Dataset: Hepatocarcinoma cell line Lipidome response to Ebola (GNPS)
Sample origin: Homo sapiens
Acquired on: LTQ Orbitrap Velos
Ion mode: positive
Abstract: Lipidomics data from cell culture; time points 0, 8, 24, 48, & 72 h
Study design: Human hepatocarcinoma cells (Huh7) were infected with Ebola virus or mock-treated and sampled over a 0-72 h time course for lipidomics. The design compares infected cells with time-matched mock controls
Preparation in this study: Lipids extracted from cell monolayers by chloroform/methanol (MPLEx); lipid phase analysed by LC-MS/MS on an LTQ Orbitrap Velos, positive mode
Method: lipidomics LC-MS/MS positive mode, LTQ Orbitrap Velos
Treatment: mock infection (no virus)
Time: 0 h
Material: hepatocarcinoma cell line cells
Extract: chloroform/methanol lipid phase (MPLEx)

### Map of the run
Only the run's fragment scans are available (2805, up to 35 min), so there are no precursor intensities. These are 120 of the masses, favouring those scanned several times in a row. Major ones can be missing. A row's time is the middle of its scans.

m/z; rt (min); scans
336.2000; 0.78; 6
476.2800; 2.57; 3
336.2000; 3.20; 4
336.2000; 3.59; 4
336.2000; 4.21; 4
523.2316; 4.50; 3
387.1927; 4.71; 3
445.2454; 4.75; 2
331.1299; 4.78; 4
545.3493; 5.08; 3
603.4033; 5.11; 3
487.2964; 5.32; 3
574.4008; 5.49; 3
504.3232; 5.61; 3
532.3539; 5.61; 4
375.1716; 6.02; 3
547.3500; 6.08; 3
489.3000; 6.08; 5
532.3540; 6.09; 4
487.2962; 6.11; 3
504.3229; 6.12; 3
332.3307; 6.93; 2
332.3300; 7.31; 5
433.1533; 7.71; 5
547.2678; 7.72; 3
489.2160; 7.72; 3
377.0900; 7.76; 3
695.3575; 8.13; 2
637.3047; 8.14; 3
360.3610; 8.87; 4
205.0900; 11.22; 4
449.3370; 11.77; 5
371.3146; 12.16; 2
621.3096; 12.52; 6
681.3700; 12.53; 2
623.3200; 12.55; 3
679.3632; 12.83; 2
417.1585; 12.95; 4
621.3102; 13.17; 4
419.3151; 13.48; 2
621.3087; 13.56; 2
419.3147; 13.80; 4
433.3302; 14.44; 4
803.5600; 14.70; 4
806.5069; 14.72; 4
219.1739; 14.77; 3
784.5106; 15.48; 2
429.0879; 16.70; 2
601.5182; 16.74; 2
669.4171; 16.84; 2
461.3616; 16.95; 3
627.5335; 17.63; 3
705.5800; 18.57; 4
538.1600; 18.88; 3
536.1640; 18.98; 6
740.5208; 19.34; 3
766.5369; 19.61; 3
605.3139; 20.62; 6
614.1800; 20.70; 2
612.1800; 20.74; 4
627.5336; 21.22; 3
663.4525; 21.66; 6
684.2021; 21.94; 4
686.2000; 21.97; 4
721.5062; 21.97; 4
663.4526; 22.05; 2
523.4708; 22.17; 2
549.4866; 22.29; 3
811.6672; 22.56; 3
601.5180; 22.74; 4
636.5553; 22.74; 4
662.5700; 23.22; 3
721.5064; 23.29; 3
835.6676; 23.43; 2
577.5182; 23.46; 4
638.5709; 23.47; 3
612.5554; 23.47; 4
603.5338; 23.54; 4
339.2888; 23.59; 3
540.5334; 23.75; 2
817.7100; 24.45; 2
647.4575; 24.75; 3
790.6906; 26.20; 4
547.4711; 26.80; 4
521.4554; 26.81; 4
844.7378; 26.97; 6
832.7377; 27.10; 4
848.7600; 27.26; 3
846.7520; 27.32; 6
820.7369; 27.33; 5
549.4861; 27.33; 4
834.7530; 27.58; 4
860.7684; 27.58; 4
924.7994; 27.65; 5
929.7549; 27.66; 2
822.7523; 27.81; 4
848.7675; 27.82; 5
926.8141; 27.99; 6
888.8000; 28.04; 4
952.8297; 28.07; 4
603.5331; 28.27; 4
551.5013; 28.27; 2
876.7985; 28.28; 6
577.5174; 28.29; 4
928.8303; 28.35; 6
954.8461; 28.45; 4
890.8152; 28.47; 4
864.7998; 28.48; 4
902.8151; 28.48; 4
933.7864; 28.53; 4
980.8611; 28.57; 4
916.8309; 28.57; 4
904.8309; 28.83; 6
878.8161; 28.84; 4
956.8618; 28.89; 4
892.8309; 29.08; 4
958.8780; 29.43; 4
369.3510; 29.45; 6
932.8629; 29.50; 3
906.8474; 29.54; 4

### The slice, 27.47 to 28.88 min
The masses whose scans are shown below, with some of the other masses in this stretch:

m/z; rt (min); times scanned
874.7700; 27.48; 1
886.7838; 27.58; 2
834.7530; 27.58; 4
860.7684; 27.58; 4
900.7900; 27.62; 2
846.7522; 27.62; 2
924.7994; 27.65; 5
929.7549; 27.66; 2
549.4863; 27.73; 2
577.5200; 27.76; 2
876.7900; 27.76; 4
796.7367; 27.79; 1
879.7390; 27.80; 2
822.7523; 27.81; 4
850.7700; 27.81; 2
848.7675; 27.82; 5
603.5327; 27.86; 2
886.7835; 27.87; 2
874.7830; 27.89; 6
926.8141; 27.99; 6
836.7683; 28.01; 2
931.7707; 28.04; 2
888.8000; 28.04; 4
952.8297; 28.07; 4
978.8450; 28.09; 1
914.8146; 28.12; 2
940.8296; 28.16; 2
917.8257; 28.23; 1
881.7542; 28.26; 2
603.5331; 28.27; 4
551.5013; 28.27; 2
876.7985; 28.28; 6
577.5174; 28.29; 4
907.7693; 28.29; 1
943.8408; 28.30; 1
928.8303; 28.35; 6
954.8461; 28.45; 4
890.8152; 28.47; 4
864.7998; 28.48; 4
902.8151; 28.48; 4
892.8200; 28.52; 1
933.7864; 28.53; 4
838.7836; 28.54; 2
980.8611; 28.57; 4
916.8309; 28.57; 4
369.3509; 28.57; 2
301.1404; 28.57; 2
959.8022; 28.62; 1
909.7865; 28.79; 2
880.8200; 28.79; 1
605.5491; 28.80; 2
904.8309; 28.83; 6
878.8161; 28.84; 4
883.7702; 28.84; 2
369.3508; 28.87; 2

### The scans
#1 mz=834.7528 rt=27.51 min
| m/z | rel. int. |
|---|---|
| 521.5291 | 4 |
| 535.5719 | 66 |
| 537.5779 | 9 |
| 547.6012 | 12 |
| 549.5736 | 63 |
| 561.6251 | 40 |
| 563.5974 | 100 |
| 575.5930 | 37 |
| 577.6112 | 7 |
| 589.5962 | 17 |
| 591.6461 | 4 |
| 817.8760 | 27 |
Composition C52H100NO6+; not identified further. This scan alone may not settle the call.

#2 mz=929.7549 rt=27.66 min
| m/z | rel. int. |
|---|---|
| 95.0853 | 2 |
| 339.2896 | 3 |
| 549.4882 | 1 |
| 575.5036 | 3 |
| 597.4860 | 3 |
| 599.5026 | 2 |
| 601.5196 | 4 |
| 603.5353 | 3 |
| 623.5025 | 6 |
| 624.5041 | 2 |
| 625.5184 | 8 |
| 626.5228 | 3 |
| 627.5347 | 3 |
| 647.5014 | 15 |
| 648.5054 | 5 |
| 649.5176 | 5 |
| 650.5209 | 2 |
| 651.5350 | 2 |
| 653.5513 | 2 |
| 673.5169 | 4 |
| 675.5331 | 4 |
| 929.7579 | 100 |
Tentative composition C59H102NaO6+.
Peak formulas, by exact mass:
- 929.7579 = precursor
- 673.5169 = C43H70NaO4+
- 653.5513 = C43H73O4+
- 651.5350 = C43H71O4+
- 627.5347 = C41H71O4+
- 603.5353 = C39H71O4+
- 601.5196 = C39H69O4+
- 575.5036 = C37H67O4+
- 549.4882 = C35H65O4+
- 339.2896 = C21H39O3+
- 95.0853 = C7H11+

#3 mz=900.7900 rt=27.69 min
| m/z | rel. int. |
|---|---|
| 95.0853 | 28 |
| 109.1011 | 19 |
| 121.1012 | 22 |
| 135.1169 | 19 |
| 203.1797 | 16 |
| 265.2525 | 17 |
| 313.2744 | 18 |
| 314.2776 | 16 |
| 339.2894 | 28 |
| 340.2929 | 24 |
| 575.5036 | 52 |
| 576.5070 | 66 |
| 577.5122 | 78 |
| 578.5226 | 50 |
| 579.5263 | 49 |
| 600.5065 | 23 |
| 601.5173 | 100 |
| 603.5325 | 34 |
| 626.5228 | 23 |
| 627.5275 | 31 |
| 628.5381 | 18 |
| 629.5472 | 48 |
Tentative composition C57H104NO6+. The selected precursor is its M+2 isotope peak.

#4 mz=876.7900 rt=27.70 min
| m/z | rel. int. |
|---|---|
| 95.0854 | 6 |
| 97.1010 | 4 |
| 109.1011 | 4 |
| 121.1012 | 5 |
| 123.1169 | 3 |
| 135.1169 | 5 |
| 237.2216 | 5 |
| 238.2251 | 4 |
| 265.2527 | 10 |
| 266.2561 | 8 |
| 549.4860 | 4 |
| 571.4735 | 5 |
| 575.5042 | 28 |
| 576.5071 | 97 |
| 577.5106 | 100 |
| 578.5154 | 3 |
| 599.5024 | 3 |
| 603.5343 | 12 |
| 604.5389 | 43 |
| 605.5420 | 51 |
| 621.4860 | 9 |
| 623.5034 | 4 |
Tentative composition C55H104NO6+. The selected precursor is its M+2 isotope peak.

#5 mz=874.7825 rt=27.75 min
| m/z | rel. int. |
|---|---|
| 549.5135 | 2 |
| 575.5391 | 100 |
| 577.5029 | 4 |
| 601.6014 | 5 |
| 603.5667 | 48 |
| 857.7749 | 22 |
Tentative composition C55H104NO6+.
Peak formulas, by exact mass:
- 575.5391 = C38H71O3+

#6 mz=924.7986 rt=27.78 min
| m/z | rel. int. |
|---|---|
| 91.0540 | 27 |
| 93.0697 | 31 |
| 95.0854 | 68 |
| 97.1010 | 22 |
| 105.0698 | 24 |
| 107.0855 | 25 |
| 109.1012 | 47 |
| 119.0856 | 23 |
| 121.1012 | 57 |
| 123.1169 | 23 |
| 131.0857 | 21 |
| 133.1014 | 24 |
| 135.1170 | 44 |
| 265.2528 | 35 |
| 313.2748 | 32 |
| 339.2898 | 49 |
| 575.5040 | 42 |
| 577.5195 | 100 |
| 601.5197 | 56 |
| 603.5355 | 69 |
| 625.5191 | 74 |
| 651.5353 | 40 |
triacylglycerol; TG 56:6; C59H102O6; [M+NH4]+.
Peak formulas, by exact mass:
- 651.5353 = C43H71O4+
- 625.5191 = C41H69O4+
- 603.5355 = C39H71O4+
- 601.5197 = C39H69O4+
- 577.5195 = C37H69O4+
- 575.5040 = C37H67O4+
- 339.2898 = C21H39O3+
- 313.2748 = C19H37O3+
- 265.2528 = C18H33O+
- 135.1170 = C10H15+
- 133.1014 = C10H13+
- 131.0857 = C10H11+
- 123.1169 = C9H15+
- 121.1012 = C9H13+
- 119.0856 = C9H11+
- 109.1012 = C8H13+
- 107.0855 = C8H11+
- 105.0698 = C8H9+
- 97.1010 = C7H13+
- 95.0854 = C7H11+
- 93.0697 = C7H9+
- 91.0540 = C7H7+

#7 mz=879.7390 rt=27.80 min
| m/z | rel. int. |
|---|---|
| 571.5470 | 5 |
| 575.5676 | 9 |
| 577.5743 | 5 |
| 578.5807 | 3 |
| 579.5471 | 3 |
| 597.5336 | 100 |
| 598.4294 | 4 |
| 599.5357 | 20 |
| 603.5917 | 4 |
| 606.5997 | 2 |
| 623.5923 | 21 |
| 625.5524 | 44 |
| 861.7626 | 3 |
Composition C55H100NaO6+; not identified further. This scan alone may not settle the call.

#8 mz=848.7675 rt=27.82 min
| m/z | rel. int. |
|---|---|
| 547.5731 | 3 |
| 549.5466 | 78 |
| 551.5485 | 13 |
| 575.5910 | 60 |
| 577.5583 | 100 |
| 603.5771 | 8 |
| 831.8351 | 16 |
Composition C53H102NO6+; not identified further. This scan alone may not settle the call.

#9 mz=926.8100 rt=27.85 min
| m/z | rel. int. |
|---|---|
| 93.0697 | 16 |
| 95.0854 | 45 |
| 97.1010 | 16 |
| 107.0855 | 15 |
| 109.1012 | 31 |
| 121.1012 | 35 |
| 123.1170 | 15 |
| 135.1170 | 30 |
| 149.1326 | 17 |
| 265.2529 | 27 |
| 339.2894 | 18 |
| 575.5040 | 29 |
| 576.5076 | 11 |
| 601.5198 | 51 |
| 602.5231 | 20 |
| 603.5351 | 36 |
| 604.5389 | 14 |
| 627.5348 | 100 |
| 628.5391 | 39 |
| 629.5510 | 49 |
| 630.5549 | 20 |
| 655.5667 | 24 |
Tentative composition C59H108NO6+.
Peak formulas, by exact mass:
- 655.5667 = C43H75O4+
- 629.5510 = C41H73O4+
- 627.5348 = C41H71O4+
- 603.5351 = C39H71O4+
- 601.5198 = C39H69O4+
- 575.5040 = C37H67O4+
- 339.2894 = C21H39O3+
- 265.2529 = C18H33O+
- 149.1326 = C11H17+
- 135.1170 = C10H15+
- 123.1170 = C9H15+
- 121.1012 = C9H13+
- 109.1012 = C8H13+
- 107.0855 = C8H11+
- 97.1010 = C7H13+
- 95.0854 = C7H11+
- 93.0697 = C7H9+

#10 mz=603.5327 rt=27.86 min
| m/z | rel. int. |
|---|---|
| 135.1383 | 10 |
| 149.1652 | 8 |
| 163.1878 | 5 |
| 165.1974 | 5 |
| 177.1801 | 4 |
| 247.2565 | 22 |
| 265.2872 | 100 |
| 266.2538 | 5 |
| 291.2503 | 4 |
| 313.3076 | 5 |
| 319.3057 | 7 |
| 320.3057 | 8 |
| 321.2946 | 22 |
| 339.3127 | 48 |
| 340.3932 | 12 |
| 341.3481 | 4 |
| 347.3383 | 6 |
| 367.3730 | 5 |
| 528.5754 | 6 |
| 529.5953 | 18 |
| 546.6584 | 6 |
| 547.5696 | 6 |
Tentative composition C39H71O4+. This scan alone may not settle the call.

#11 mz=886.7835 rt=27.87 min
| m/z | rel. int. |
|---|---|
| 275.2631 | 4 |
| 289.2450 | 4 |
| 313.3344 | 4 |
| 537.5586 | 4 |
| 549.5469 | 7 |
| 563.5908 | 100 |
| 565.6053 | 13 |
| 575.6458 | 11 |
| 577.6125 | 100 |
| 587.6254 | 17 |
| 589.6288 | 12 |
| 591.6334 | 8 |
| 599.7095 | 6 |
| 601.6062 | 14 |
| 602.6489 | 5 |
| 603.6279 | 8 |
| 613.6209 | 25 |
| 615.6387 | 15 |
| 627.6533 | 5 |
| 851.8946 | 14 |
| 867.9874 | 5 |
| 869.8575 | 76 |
Tentative composition C56H104NO6+.

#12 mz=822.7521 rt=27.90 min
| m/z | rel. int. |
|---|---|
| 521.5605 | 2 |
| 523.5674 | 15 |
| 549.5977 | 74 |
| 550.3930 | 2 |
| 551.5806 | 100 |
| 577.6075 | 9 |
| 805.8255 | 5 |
Tentative composition C51H100NO6+. This scan alone may not settle the call.

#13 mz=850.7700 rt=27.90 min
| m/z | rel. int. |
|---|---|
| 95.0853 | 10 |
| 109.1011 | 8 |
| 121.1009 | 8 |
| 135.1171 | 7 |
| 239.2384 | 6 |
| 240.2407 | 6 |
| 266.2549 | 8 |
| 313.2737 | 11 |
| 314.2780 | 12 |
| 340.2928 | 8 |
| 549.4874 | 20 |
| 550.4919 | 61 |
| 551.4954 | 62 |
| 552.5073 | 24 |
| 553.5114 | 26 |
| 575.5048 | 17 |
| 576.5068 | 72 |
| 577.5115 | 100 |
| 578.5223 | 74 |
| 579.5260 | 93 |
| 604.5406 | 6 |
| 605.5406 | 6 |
Low-mass fragments fit 135.1171 C10H15+, 121.1009 C9H13+, 109.1011 C8H13+, 95.0853 C7H11+. No formula scored well. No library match.

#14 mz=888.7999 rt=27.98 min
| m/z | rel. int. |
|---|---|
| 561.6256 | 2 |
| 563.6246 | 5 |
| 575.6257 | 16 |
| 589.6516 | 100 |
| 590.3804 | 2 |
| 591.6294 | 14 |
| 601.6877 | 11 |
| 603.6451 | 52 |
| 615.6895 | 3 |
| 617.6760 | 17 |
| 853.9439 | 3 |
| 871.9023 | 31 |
Composition C56H106NO6+; not identified further. This scan alone may not settle the call. (p = 0.92).
Peak formulas, by exact mass:
- 603.6451 = C42H83O+

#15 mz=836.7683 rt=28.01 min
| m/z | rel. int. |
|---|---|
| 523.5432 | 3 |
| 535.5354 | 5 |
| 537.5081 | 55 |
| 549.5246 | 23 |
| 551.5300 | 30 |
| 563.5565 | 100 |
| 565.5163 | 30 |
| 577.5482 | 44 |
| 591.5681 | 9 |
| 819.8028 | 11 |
Tentative composition C52H102NO6+.

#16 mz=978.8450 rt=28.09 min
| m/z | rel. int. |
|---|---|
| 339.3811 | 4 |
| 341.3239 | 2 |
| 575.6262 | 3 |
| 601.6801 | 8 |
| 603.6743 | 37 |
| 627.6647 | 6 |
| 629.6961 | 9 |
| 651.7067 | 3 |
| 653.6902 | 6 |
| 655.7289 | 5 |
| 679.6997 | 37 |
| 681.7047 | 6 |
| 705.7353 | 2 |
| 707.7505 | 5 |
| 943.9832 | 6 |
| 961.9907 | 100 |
Tentative composition C63H112NO6+. Some main peaks are unassigned, so the spectrum may be mixed.

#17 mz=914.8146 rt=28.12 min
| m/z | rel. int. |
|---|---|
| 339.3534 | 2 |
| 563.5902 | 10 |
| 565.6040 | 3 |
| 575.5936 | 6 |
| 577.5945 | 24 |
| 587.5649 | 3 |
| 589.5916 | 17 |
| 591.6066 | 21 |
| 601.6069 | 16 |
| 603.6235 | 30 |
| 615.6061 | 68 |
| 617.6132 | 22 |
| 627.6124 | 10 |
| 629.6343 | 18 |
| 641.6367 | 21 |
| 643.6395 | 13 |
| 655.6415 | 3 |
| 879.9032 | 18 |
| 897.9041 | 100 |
Tentative composition C58H108NO6+.

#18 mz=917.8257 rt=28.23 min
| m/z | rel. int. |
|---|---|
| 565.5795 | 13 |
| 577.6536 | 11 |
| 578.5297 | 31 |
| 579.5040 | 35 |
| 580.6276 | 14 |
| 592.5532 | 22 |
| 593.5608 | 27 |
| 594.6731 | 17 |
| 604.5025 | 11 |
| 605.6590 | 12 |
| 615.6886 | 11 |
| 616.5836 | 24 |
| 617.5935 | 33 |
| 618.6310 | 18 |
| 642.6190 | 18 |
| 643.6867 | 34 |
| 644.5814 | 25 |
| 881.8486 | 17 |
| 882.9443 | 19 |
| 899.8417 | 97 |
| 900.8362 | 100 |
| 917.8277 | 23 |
Tentative composition C57H109N2O6+. Another ion of the same compound would help confirm this.

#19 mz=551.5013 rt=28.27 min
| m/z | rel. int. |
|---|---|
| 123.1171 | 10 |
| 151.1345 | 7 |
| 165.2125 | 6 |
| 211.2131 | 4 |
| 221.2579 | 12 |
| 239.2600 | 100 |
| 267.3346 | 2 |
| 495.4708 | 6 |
Tentative composition C35H67O4+. This scan alone may not settle the call.

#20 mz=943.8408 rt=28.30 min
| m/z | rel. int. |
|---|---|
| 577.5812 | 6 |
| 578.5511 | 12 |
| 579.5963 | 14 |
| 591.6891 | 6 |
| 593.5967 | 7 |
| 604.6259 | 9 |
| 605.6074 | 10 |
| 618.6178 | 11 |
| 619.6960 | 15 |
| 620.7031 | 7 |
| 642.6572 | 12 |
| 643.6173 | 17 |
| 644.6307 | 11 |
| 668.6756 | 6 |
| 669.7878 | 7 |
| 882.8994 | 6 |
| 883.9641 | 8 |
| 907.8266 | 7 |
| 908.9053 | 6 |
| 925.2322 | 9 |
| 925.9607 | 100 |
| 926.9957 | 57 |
Tentative composition C59H111N2O6+. Another ion of the same compound would help confirm this. Some main peaks are unassigned, so the spectrum may be mixed.

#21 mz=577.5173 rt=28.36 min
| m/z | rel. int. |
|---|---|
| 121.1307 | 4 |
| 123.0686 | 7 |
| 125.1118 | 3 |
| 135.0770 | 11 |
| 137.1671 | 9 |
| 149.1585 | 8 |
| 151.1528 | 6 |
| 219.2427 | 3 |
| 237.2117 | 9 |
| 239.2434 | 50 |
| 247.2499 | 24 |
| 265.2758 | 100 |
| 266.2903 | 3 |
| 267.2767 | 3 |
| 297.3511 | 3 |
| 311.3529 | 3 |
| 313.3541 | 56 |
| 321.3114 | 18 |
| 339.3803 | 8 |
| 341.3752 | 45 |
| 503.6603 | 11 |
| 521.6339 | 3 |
Composition C37H69O4+; not identified further. This scan alone may not settle the call.

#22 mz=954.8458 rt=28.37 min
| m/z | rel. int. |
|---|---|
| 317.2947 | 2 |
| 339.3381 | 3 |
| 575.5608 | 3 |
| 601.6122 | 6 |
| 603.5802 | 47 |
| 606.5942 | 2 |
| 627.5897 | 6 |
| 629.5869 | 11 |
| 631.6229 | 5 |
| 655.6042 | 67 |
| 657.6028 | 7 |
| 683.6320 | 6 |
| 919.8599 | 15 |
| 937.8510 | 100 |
Tentative composition C61H112NO6+.

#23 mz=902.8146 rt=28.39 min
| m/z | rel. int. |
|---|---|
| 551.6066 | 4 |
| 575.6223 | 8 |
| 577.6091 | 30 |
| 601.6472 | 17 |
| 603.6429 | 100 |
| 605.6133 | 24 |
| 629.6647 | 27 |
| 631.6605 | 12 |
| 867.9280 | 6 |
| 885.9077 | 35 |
Composition C57H108NO6+; not identified further. This scan alone may not settle the call.

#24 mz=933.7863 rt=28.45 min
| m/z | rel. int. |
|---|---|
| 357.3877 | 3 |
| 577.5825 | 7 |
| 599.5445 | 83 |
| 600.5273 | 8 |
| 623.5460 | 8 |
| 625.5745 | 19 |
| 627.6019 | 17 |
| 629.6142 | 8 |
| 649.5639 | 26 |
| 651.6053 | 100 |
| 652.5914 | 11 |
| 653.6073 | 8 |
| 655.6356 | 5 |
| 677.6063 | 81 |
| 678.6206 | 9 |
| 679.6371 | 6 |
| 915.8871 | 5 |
C59H106NaO6+; most likely C59H106O6 as [M+Na]+. No structure assigned. This scan alone may not settle the call. (p = 0.81).
Peak formulas, by exact mass:
- 655.6356 = C43H84NaO2+
- 625.5745 = C39H77O5+

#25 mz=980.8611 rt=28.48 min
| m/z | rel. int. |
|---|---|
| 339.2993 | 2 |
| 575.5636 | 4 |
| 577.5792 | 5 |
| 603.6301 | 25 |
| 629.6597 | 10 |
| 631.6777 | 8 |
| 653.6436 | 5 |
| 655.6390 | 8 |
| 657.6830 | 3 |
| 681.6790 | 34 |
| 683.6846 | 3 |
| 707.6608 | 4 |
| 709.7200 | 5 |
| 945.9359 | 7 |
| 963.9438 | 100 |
Tentative composition C63H114NO6+. Some main peaks are unassigned, so the spectrum may be mixed.

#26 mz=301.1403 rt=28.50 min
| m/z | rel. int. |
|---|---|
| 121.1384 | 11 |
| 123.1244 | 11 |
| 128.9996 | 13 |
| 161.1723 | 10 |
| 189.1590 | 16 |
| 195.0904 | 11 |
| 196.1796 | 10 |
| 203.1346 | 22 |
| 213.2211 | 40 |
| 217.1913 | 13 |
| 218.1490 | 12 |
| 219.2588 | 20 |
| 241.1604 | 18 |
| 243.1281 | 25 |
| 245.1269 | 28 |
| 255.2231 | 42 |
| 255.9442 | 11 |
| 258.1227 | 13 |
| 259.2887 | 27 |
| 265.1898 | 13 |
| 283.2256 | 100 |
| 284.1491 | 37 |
Composition C16H22NaO4+; not identified further. Another ion of the same compound would help confirm this.

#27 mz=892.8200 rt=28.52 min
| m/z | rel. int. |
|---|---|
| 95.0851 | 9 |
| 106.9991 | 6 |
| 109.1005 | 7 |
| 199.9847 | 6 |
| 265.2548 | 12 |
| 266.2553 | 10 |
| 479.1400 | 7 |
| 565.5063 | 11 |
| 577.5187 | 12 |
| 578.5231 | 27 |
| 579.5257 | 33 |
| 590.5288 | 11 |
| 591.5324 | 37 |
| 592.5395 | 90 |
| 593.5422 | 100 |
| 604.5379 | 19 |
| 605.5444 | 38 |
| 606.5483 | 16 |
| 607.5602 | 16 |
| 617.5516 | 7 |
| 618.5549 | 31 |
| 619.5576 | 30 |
Tentative composition C56H108NO6+. The selected precursor is its M+2 isotope peak.

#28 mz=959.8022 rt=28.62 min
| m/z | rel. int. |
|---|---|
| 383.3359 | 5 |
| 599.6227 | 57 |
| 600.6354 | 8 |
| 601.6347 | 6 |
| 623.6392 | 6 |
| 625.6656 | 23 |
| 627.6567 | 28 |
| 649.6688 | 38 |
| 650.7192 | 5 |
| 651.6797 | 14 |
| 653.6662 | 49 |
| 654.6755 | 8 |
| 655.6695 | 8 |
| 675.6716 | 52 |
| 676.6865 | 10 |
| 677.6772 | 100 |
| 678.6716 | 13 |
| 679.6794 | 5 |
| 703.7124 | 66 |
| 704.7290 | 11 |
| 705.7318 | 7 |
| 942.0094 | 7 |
Tentative composition C61H108NaO6+. Another ion of the same compound would help confirm this.

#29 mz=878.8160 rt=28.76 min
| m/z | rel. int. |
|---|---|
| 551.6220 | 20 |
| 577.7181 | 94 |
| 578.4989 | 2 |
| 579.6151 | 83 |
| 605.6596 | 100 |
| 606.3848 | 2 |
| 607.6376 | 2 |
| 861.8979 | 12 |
C55H108NO6+; most likely C55H104O6 as [M+NH4]+. No structure assigned.

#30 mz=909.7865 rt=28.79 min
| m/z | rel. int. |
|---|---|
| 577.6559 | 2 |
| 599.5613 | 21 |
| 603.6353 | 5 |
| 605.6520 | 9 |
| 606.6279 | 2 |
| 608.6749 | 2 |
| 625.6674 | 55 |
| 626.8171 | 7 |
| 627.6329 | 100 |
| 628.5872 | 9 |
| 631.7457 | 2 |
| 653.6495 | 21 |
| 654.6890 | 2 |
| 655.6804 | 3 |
Composition C57H106NaO6+; not identified further. This scan alone may not settle the call.

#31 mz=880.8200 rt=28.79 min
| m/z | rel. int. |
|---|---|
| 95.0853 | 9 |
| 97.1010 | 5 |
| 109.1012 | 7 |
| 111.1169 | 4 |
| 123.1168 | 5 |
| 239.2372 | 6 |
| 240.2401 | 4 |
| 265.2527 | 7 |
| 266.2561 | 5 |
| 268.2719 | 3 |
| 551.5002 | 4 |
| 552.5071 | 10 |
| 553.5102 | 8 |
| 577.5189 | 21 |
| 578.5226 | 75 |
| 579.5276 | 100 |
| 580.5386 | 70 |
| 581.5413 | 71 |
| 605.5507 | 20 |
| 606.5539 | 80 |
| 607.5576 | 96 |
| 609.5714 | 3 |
Tentative composition C55H108NO6+. The selected precursor is its M+2 isotope peak.

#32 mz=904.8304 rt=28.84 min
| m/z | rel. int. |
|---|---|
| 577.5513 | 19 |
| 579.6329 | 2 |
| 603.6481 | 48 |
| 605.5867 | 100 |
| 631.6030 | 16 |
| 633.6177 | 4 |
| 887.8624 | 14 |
Tentative composition C57H110NO6+.
Peak formulas, by exact mass:
- 631.6030 = C42H79O3+
- 605.5867 = C40H77O3+

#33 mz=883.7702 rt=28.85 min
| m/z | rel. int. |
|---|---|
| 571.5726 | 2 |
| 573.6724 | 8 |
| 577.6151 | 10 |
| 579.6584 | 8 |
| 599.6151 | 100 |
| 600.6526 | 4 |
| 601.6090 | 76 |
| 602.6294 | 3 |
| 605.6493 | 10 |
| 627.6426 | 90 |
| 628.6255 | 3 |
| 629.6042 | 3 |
Appears at about the same time as scan 29, and together they fit one molecule, C55H104O6, as [M+NH4]+ there and [M+Na]+ here. That would make the ion C55H104NaO6+.

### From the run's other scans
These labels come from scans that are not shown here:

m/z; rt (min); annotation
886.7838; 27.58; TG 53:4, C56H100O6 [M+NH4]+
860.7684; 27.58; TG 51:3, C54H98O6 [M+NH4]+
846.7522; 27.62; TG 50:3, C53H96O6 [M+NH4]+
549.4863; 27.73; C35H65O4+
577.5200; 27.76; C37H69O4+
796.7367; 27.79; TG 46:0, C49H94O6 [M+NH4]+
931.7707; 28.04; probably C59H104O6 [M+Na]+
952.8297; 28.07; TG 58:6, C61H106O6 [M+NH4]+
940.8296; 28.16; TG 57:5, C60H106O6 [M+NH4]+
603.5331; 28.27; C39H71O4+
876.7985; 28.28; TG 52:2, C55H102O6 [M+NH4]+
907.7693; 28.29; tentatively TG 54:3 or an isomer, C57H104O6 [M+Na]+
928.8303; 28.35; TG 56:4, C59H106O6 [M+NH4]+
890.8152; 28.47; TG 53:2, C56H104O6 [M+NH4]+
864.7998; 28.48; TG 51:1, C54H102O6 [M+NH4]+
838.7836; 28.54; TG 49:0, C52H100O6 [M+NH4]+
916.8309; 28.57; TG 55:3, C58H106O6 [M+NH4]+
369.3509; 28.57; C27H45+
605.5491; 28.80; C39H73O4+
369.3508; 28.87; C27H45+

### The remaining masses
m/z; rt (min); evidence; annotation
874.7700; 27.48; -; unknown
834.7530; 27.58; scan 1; probably C52H100NO6+
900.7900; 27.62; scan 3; perhaps an isotope peak of C57H104NO6+
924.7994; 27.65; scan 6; TG 56:6, C59H102O6 [M+NH4]+
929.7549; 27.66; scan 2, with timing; probably [M+Na]+ of the molecule that gives 924.7994 (TG 56:6)
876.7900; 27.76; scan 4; perhaps an isotope peak of C55H104NO6+
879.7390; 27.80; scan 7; probably C55H100NaO6+
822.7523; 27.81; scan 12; tentatively C51H100NO6+
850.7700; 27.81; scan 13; unknown
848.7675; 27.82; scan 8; probably C53H102NO6+
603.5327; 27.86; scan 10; tentatively C39H71O4+
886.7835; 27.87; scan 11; tentatively C56H104NO6+
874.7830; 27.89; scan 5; tentatively C55H104NO6+
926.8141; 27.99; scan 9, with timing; probably [M+NH4]+ of the molecule that gives 931.7707 (C59H104O6)
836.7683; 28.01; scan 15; tentatively C52H102NO6+
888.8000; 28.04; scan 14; probably C56H106NO6+
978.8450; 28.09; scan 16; tentatively C63H112NO6+ (the spectrum may be mixed)
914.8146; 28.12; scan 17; tentatively C58H108NO6+
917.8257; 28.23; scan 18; tentatively C57H109N2O6+
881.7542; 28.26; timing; probably [M+Na]+ of the molecule that gives 876.7985 (TG 52:2)
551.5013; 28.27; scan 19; tentatively C35H67O4+
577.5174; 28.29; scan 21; probably C37H69O4+
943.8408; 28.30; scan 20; tentatively C59H111N2O6+ (the spectrum may be mixed)
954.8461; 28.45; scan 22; tentatively C61H112NO6+
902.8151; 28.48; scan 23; probably C57H108NO6+
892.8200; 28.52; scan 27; perhaps an isotope peak of C56H108NO6+
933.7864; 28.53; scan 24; probably C59H106O6 [M+Na]+
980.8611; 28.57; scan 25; tentatively C63H114NO6+ (the spectrum may be mixed)
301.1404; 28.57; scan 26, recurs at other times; probably C16H22NaO4+ (perhaps background, or a peak's tail)
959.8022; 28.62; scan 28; tentatively C61H108NaO6+
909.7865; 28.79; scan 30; probably C57H106NaO6+
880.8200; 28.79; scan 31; perhaps an isotope peak of C55H108NO6+
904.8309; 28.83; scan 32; tentatively C57H110NO6+
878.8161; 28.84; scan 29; probably C55H104O6 [M+NH4]+
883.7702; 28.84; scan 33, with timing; probably [M+Na]+ of the molecule that gives 878.8161 (C55H104O6)

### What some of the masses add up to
- At 27.65 min, 2 masses probably come from one molecule, TG 56:6 (C59H102O6): 924.7994 [M+NH4]+ and 929.7549 [M+Na]+.
- At 28.04 min, 2 masses probably come from one molecule, C59H104O6: 931.7707 [M+Na]+ and 926.8141 [M+NH4]+.
- At 28.28 min, 2 masses probably come from one molecule, TG 52:2 (C55H102O6): 876.7985 [M+NH4]+ and 881.7542 [M+Na]+.
- At 28.84 min, 2 masses probably come from one molecule, C55H104O6: 878.8161 [M+NH4]+ and 883.7702 [M+Na]+.